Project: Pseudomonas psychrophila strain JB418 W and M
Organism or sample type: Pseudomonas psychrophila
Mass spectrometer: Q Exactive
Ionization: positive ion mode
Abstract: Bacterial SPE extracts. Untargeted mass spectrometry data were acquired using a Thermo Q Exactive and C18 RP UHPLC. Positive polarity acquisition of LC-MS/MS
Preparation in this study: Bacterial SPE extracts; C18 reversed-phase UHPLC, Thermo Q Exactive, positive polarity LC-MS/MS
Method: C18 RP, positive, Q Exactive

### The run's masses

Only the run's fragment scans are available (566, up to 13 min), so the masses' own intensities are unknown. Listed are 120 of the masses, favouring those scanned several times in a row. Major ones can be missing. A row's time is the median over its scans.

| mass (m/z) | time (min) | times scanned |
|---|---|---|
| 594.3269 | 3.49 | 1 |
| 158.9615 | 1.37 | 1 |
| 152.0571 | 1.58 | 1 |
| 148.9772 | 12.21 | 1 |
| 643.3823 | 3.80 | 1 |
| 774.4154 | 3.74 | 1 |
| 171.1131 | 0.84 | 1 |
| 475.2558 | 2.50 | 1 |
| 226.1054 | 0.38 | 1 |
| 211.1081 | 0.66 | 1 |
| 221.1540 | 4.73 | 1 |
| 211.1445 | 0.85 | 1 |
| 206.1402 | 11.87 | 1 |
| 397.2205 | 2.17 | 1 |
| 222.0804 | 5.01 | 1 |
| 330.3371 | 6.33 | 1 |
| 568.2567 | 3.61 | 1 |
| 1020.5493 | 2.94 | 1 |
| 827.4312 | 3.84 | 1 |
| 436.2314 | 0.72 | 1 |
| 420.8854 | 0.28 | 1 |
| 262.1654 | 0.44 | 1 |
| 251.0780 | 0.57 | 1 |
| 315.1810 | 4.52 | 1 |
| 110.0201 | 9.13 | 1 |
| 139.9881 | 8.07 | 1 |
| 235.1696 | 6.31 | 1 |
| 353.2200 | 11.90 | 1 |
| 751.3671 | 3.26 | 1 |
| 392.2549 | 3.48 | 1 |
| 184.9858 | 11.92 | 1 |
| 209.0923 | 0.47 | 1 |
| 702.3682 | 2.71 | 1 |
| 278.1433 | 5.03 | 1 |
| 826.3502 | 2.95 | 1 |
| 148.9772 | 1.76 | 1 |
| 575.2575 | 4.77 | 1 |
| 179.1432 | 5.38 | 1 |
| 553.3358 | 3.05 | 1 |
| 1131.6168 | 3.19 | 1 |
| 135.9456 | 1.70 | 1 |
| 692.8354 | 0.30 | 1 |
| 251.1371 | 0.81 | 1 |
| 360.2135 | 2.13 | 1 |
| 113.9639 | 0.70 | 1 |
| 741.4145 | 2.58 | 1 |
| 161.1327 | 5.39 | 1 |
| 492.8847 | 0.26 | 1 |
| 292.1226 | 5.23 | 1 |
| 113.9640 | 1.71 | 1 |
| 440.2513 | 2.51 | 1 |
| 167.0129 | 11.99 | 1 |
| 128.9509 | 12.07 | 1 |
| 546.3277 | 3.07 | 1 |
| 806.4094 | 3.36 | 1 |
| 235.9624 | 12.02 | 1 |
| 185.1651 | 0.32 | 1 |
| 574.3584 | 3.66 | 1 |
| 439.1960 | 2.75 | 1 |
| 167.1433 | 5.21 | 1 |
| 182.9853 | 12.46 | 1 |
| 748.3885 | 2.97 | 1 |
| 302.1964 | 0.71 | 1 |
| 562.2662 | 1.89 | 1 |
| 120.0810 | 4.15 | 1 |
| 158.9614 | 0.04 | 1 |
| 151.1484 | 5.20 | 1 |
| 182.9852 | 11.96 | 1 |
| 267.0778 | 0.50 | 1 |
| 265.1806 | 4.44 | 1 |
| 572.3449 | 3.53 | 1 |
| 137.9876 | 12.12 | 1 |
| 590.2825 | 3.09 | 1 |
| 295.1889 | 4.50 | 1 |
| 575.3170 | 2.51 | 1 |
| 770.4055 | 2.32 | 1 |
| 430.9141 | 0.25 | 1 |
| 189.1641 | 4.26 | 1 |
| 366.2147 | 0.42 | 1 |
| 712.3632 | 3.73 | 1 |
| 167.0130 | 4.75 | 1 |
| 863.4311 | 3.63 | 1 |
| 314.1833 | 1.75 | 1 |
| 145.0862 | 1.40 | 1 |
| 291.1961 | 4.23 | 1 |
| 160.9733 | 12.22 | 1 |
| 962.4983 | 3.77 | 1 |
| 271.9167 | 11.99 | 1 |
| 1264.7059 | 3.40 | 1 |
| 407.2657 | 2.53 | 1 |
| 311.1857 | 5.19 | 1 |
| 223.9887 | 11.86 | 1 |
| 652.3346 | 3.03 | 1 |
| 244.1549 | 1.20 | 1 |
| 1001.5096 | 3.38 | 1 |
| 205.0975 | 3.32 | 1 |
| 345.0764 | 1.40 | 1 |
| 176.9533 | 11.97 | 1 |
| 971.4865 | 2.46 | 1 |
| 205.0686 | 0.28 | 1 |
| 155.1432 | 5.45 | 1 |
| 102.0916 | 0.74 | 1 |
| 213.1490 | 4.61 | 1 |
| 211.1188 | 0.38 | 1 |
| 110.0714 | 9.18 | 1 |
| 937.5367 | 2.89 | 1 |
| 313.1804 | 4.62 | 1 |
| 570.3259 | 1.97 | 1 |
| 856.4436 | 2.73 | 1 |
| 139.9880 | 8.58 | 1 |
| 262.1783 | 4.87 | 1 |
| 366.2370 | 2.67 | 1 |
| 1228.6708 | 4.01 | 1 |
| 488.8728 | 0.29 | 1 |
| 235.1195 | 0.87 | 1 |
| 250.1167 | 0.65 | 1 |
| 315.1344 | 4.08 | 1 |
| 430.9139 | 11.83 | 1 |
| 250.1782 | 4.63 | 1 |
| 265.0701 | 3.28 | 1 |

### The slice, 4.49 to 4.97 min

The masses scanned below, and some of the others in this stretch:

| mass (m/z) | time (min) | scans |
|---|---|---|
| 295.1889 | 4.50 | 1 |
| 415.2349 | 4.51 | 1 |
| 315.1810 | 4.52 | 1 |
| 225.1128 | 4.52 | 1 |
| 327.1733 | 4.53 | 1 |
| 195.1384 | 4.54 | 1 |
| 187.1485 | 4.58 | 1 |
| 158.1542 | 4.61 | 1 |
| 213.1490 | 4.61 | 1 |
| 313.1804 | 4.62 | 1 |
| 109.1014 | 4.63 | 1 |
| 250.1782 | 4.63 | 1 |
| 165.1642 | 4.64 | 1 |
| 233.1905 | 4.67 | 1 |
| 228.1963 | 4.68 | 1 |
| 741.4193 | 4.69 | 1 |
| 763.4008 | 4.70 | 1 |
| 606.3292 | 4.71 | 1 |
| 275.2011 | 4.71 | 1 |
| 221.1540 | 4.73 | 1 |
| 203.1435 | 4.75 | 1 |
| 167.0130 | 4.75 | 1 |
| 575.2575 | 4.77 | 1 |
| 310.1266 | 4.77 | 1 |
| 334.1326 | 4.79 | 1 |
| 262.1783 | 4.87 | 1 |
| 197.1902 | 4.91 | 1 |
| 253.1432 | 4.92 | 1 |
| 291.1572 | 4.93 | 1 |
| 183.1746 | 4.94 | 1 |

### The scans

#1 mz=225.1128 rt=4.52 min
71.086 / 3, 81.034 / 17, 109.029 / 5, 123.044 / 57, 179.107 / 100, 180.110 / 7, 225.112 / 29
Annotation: Ion C12H17O4+, likely [M+H]+ of C12H16O4; structure open.
Peak formulas, by exact mass:
  225.112 C12H17O4+ precursor
  179.107 C11H15O2+ (CH2O2 lost)
  123.044 C7H7O2+
  109.029 C6H5O2+
  81.034 C5H5O+

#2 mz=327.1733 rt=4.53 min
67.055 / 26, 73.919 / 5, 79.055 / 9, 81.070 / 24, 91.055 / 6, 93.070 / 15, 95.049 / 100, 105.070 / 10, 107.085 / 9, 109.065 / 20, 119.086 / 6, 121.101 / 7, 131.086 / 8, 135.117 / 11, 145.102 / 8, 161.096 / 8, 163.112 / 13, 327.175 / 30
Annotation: By mass alone: 163.112 C11H15O+, 145.102 C11H13+, 135.117 C10H15+, 131.086 C10H11+, 121.101 C9H13+, 119.086 C9H11+, 109.065 C7H9O+, 107.085 C8H11+, 105.070 C8H9+, 95.049 C6H7O+, 93.070 C7H9+, 81.070 C6H9+, 79.055 C6H7+, 67.055 C5H7+. Tentative formulas, best first: C16H27N2O3S+ 0.14. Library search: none.

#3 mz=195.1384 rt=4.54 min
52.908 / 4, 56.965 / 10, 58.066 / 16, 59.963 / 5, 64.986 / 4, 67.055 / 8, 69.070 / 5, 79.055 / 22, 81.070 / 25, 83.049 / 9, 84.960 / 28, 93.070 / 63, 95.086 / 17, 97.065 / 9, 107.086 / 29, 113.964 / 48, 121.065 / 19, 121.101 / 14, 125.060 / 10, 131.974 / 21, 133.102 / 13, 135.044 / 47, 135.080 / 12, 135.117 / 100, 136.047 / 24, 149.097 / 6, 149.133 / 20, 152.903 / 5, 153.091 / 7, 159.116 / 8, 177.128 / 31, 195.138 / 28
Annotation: Ion C12H19O2+, likely [M+H]+ of C12H18O2; structure open.
Peak formulas, by exact mass:
  195.138 C12H19O2+ precursor
  177.128 C12H17O+ (H2O lost)
  159.116 C12H15+ (2 H2O lost)
  153.091 C9H13O2+ (C3H6 lost)
  149.133 C11H17+ (CH2O2 lost)
  149.097 C10H13O+ (C2H6O lost)
  135.117 C10H15+ (C2H4O2 lost)
  135.080 C9H11O+ (C3H8O lost)
  133.102 C10H13+ (C2H6O2 lost)
  125.060 C7H9O2+ (C5H10 lost)
  121.101 C9H13+ (C3H6O2 lost)
  121.065 C8H9O+ (C4H10O lost)
  107.086 C8H11+ (C4H8O2 lost)
  97.065 C6H9O+ (C6H10O lost)
  95.086 C7H11+
  93.070 C7H9+
  83.049 C5H7O+
  81.070 C6H9+
  79.055 C6H7+
  69.070 C5H9+
  67.055 C5H7+

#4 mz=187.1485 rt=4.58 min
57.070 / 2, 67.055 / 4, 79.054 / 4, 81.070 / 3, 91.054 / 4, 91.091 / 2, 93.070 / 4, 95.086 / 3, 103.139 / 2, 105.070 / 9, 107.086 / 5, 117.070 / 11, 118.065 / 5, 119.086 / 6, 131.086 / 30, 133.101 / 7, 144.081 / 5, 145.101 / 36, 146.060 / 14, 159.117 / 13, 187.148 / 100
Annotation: The ion is C14H19+.
Peak formulas, by exact mass:
  187.148 C14H19+ precursor
  159.117 C12H15+ (C2H4 lost)
  145.101 C11H13+ (C3H6 lost)
  133.101 C10H13+ (C4H6 lost)
  131.086 C10H11+ (C4H8 lost)
  119.086 C9H11+ (C5H8 lost)
  117.070 C9H9+ (C5H10 lost)
  107.086 C8H11+ (C6H8 lost)
  105.070 C8H9+ (C6H10 lost)
  95.086 C7H11+ (C7H8 lost)
  93.070 C7H9+ (C7H10 lost)
  91.054 C7H7+ (C7H12 lost)
  81.070 C6H9+
  79.054 C6H7+
  67.055 C5H7+
  57.070 C4H9+

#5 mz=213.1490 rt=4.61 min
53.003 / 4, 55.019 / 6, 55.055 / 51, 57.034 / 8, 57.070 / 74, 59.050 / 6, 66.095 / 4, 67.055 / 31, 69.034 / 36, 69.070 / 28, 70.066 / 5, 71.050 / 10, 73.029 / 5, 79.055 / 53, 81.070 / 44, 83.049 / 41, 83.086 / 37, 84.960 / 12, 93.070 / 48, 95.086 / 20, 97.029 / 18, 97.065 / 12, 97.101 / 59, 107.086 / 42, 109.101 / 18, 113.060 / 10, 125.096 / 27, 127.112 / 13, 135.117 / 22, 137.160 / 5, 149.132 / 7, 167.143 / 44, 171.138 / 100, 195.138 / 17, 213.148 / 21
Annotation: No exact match. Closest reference: FA 13:1;O2 ([M+H-H2O]+ 227.1642), shifted by -14.0157 (-CH2). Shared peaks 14, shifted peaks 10. Ion formula C12H21O3+. Treat the relationship as a lead only.
Peak formulas, by exact mass:
  213.148 C12H21O3+ precursor
  167.143 C11H19O+ (CH2O2 lost)
  149.132 C11H17+ (CH2O2 + H2O lost)
  135.117 C10H15+ (C2H6O3 lost)
  125.096 C8H13O+ (C4H8O2 lost)
  109.101 C8H13+
  107.086 C8H11+
  97.101 C7H13+
  97.065 C6H9O+
  95.086 C7H11+
  93.070 C7H9+
  83.086 C6H11+
  83.049 C5H7O+
  81.070 C6H9+
  79.055 C6H7+
  71.050 C4H7O+
  69.070 C5H9+
  69.034 C4H5O+
  67.055 C5H7+
  59.050 C3H7O+
  57.070 C4H9+
  57.034 C3H5O+
  55.055 C4H7+
  55.019 C3H3O+
  53.003 C3HO+

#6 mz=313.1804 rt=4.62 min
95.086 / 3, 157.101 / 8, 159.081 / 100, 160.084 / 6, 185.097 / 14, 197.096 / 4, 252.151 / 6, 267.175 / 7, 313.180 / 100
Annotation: The ion is C20H25O3+. Class: Prenol lipids.
Peak formulas, by exact mass:
  313.180 C20H25O3+ precursor
  267.175 C19H23O+ (CH2O2 lost)
  185.097 C13H13O+
  159.081 C11H11O+
  157.101 C12H13+

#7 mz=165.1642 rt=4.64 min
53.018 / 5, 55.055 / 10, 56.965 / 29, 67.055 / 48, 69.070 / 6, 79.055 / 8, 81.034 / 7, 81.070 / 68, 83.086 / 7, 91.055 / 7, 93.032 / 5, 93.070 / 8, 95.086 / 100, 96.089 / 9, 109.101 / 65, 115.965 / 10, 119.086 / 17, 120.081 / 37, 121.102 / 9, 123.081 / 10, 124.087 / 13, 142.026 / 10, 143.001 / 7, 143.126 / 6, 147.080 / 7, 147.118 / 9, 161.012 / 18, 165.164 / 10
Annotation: Losses from the precursor: C4H8 to 109.101. Tentative formulas, best first: C12H21+ 0.75. If C12H21+: peaks explained: 121.102 C9H13+, 109.101 C8H13+, 95.086 C7H11+, 93.070 C7H9+, 83.086 C6H11+, 81.070 C6H9+, 79.055 C6H7+, 69.070 C5H9+, 67.055 C5H7+, 55.055 C4H7+. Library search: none.

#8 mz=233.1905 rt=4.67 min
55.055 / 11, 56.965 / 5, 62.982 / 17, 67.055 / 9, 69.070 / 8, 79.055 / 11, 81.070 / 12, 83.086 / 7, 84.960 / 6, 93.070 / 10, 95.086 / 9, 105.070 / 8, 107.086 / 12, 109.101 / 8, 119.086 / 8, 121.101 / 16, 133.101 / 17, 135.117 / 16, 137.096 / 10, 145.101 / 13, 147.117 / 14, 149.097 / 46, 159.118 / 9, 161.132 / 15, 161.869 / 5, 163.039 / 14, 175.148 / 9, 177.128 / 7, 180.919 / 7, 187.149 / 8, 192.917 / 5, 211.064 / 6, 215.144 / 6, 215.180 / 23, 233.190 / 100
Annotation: The ion is C16H25O+.
Peak formulas, by exact mass:
  233.190 C16H25O+ precursor
  215.180 C16H23+ (H2O lost)
  187.149 C14H19+ (C2H6O lost)
  177.128 C12H17O+ (C4H8 lost)
  175.148 C13H19+ (C3H6O lost)
  161.132 C12H17+ (C4H8O lost)
  159.118 C12H15+ (C4H10O lost)
  149.097 C10H13O+ (C6H12 lost)
  147.117 C11H15+ (C5H10O lost)
  145.101 C11H13+ (C5H12O lost)
  137.096 C9H13O+ (C7H12 lost)
  135.117 C10H15+ (C6H10O lost)
  133.101 C10H13+
  121.101 C9H13+
  119.086 C9H11+
  109.101 C8H13+
  107.086 C8H11+
  105.070 C8H9+
  95.086 C7H11+
  93.070 C7H9+
  83.086 C6H11+
  81.070 C6H9+
  79.055 C6H7+
  69.070 C5H9+
  67.055 C5H7+
  55.055 C4H7+

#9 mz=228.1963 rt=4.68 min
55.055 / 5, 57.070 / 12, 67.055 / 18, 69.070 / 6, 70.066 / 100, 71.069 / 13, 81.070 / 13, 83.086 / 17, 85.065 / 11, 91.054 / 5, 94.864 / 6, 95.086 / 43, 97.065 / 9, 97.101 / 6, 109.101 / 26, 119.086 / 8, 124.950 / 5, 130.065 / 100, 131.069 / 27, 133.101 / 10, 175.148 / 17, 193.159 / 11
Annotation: The ion is C13H26NO2+.
Peak formulas, by exact mass:
  193.159 C13H21O+ (H2O + NH3 lost)
  175.148 C13H19+ (2 H2O + NH3 lost)
  133.101 C10H13+
  119.086 C9H11+
  109.101 C8H13+
  97.101 C7H13+
  97.065 C6H9O+
  95.086 C7H11+
  91.054 C7H7+
  85.065 C5H9O+
  83.086 C6H11+
  81.070 C6H9+
  69.070 C5H9+
  67.055 C5H7+
  57.070 C4H9+
  55.055 C4H7+

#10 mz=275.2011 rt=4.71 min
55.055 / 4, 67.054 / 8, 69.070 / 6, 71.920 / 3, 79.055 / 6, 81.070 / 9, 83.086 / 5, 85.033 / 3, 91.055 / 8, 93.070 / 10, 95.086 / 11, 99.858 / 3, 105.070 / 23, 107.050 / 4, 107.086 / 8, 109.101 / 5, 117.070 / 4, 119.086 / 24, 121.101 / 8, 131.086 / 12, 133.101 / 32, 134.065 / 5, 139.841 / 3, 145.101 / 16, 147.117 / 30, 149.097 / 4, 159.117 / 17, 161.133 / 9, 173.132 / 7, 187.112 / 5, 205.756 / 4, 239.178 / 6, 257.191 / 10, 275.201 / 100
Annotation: The ion is C18H27O2+. Class: Fatty Acyls.
Peak formulas, by exact mass:
  275.201 C18H27O2+ precursor
  257.191 C18H25O+ (H2O lost)
  187.112 C13H15O+ (C5H12O lost)
  173.132 C13H17+
  161.133 C12H17+
  159.117 C12H15+
  149.097 C10H13O+
  147.117 C11H15+
  145.101 C11H13+
  133.101 C10H13+
  131.086 C10H11+
  121.101 C9H13+
  119.086 C9H11+
  117.070 C9H9+
  109.101 C8H13+
  107.086 C8H11+
  107.050 C7H7O+
  105.070 C8H9+
  95.086 C7H11+
  93.070 C7H9+
  91.055 C7H7+
  83.086 C6H11+
  81.070 C6H9+
  79.055 C6H7+
  69.070 C5H9+
  67.054 C5H7+
  55.055 C4H7+

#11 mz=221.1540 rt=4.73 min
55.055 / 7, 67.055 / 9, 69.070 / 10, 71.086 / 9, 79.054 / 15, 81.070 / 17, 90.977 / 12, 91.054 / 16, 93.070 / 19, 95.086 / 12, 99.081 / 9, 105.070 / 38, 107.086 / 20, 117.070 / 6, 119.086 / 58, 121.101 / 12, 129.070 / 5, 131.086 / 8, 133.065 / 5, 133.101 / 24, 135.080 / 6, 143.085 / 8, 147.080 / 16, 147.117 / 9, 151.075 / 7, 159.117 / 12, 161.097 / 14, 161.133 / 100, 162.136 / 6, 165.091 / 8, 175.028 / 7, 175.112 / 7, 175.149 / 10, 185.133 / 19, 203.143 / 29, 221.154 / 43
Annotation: Ion C14H21O2+, likely [M+H]+ of C14H20O2; structure open.
Peak formulas, by exact mass:
  221.154 C14H21O2+ precursor
  203.143 C14H19O+ (H2O lost)
  185.133 C14H17+ (2 H2O lost)
  175.149 C13H19+ (CH2O2 lost)
  175.112 C12H15O+ (C2H6O lost)
  165.091 C10H13O2+ (C4H8 lost)
  161.133 C12H17+ (C2H4O2 lost)
  161.097 C11H13O+ (C3H8O lost)
  159.117 C12H15+ (C2H6O2 lost)
  151.075 C9H11O2+ (C5H10 lost)
  147.117 C11H15+ (C3H6O2 lost)
  147.080 C10H11O+ (C4H10O lost)
  143.085 C11H11+
  135.080 C9H11O+ (C5H10O lost)
  133.101 C10H13+ (C4H8O2 lost)
  133.065 C9H9O+ (C5H12O lost)
  131.086 C10H11+ (C4H10O2 lost)
  121.101 C9H13+
  119.086 C9H11+
  117.070 C9H9+
  107.086 C8H11+
  105.070 C8H9+
  99.081 C6H11O+
  95.086 C7H11+
  93.070 C7H9+
  91.054 C7H7+
  81.070 C6H9+
  79.054 C6H7+
  71.086 C5H11+
  69.070 C5H9+
  67.055 C5H7+
  55.055 C4H7+

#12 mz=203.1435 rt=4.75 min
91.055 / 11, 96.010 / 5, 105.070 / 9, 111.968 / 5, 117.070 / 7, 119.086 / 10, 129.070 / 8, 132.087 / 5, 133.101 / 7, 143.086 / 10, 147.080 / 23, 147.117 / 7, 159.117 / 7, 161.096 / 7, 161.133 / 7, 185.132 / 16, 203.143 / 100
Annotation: Elutes with scan 11, and together they fit one molecule, C14H20O2, as [M+H]+ there and [M+H-H2O]+ here. That would make the ion C14H19O+.
Peak formulas, by exact mass:
  203.143 C14H19O+ precursor
  185.132 C14H17+ (H2O lost)
  161.133 C12H17+ (C2H2O lost)
  161.096 C11H13O+ (C3H6 lost)
  159.117 C12H15+ (C2H4O lost)
  147.117 C11H15+ (C3H4O lost)
  147.080 C10H11O+ (C4H8 lost)
  143.086 C11H11+ (C3H8O lost)
  133.101 C10H13+ (C4H6O lost)
  129.070 C10H9+ (C4H10O lost)
  119.086 C9H11+ (C5H8O lost)
  117.070 C9H9+ (C5H10O lost)
  105.070 C8H9+ (C6H10O lost)
  91.055 C7H7+

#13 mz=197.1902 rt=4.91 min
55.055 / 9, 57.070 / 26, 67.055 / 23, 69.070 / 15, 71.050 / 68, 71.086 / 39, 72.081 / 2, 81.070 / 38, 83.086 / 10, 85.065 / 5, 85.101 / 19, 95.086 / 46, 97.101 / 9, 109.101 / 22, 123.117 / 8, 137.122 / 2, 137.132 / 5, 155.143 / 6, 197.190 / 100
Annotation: The ion is C13H25O+.
Peak formulas, by exact mass:
  197.190 C13H25O+ precursor
  155.143 C10H19O+ (C3H6 lost)
  137.132 C10H17+ (C3H8O lost)
  123.117 C9H15+ (C4H10O lost)
  109.101 C8H13+ (C5H12O lost)
  97.101 C7H13+
  95.086 C7H11+
  85.101 C6H13+
  85.065 C5H9O+
  83.086 C6H11+
  81.070 C6H9+
  71.086 C5H11+
  71.050 C4H7O+
  69.070 C5H9+
  67.055 C5H7+
  57.070 C4H9+
  55.055 C4H7+

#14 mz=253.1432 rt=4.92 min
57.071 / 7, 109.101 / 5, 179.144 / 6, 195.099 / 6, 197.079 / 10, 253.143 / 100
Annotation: Tentative composition C14H21O4+. Another ion of the same compound would help confirm this.

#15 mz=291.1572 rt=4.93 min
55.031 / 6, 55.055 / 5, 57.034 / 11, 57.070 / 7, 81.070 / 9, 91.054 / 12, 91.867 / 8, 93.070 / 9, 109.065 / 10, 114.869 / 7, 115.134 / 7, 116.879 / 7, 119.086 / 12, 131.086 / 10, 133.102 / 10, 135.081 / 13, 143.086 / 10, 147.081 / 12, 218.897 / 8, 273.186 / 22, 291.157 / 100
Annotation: Ion C15H24NaO4+, likely [M+Na]+ of C15H24O4; structure open. This scan alone may not settle the call.
Peak formulas, by exact mass:
  291.157 C15H24NaO4+ precursor
  147.081 C10H11O+
  143.086 C11H11+
  135.081 C9H11O+
  133.102 C10H13+
  131.086 C10H11+
  119.086 C9H11+
  109.065 C7H9O+
  93.070 C7H9+
  91.054 C7H7+
  81.070 C6H9+
  57.070 C4H9+
  57.034 C3H5O+
  55.055 C4H7+

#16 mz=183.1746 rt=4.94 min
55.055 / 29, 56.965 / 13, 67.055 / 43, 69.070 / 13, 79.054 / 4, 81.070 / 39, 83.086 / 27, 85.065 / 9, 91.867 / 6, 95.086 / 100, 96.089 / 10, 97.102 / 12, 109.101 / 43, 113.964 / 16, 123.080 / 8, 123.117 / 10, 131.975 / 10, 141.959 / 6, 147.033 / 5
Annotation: The ion is C12H23O+.
Possible structures for C12H22O [M+H]+ (probability):
  dodec-6-en-2-one, CCCCCC=CCCCC(C)=O (5%)
  not listed (95%)
Peak formulas, by exact mass:
  123.117 C9H15+ (C3H8O lost)
  109.101 C8H13+ (C4H10O lost)
  97.102 C7H13+ (C5H10O lost)
  95.086 C7H11+ (C5H12O lost)
  85.065 C5H9O+ (C7H14 lost)
  83.086 C6H11+
  81.070 C6H9+
  79.054 C6H7+
  69.070 C5H9+
  67.055 C5H7+
  55.055 C4H7+

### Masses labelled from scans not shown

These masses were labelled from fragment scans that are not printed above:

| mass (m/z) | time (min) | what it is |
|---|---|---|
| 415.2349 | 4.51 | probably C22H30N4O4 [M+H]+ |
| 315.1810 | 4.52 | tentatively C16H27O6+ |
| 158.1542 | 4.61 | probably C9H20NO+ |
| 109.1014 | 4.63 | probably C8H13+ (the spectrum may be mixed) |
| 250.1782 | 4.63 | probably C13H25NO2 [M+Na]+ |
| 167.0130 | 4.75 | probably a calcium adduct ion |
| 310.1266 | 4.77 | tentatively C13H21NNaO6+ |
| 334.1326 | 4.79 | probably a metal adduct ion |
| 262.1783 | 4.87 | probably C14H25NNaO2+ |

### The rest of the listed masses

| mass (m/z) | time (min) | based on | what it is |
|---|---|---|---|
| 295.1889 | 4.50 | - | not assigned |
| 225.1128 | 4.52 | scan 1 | probably C12H16O4 [M+H]+ |
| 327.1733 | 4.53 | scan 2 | not assigned |
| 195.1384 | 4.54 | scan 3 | probably C12H18O2 [M+H]+ |
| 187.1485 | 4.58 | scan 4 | C14H19+ |
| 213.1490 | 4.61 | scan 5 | C12H21O3+ |
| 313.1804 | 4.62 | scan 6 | C20H25O3+ |
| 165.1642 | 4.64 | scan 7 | not assigned |
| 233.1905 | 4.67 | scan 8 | C16H25O+ |
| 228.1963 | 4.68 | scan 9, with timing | probably [M+H]+ of the molecule that gives 250.1782 (C13H25NO2) |
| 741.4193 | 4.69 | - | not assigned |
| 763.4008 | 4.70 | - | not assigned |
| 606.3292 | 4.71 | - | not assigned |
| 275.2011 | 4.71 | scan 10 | C18H27O2+ |
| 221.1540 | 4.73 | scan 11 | probably C14H20O2 [M+H]+ |
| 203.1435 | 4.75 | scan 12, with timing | probably [M+H-H2O]+ of the molecule that gives 221.1540 (C14H20O2) |
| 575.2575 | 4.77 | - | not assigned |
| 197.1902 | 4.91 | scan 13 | C13H25O+ |
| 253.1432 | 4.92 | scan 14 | tentatively C14H21O4+ |
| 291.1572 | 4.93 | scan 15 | probably C15H24O4 [M+Na]+ |
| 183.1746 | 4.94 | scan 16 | C12H23O+ |

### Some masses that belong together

- At 4.63 min, 2 masses probably come from one molecule, C13H25NO2: 250.1782 [M+Na]+ and 228.1963 [M+H]+.
- At 4.73 min, 2 masses probably come from one molecule, C14H20O2: 221.1540 [M+H]+ and 203.1435 [M+H-H2O]+.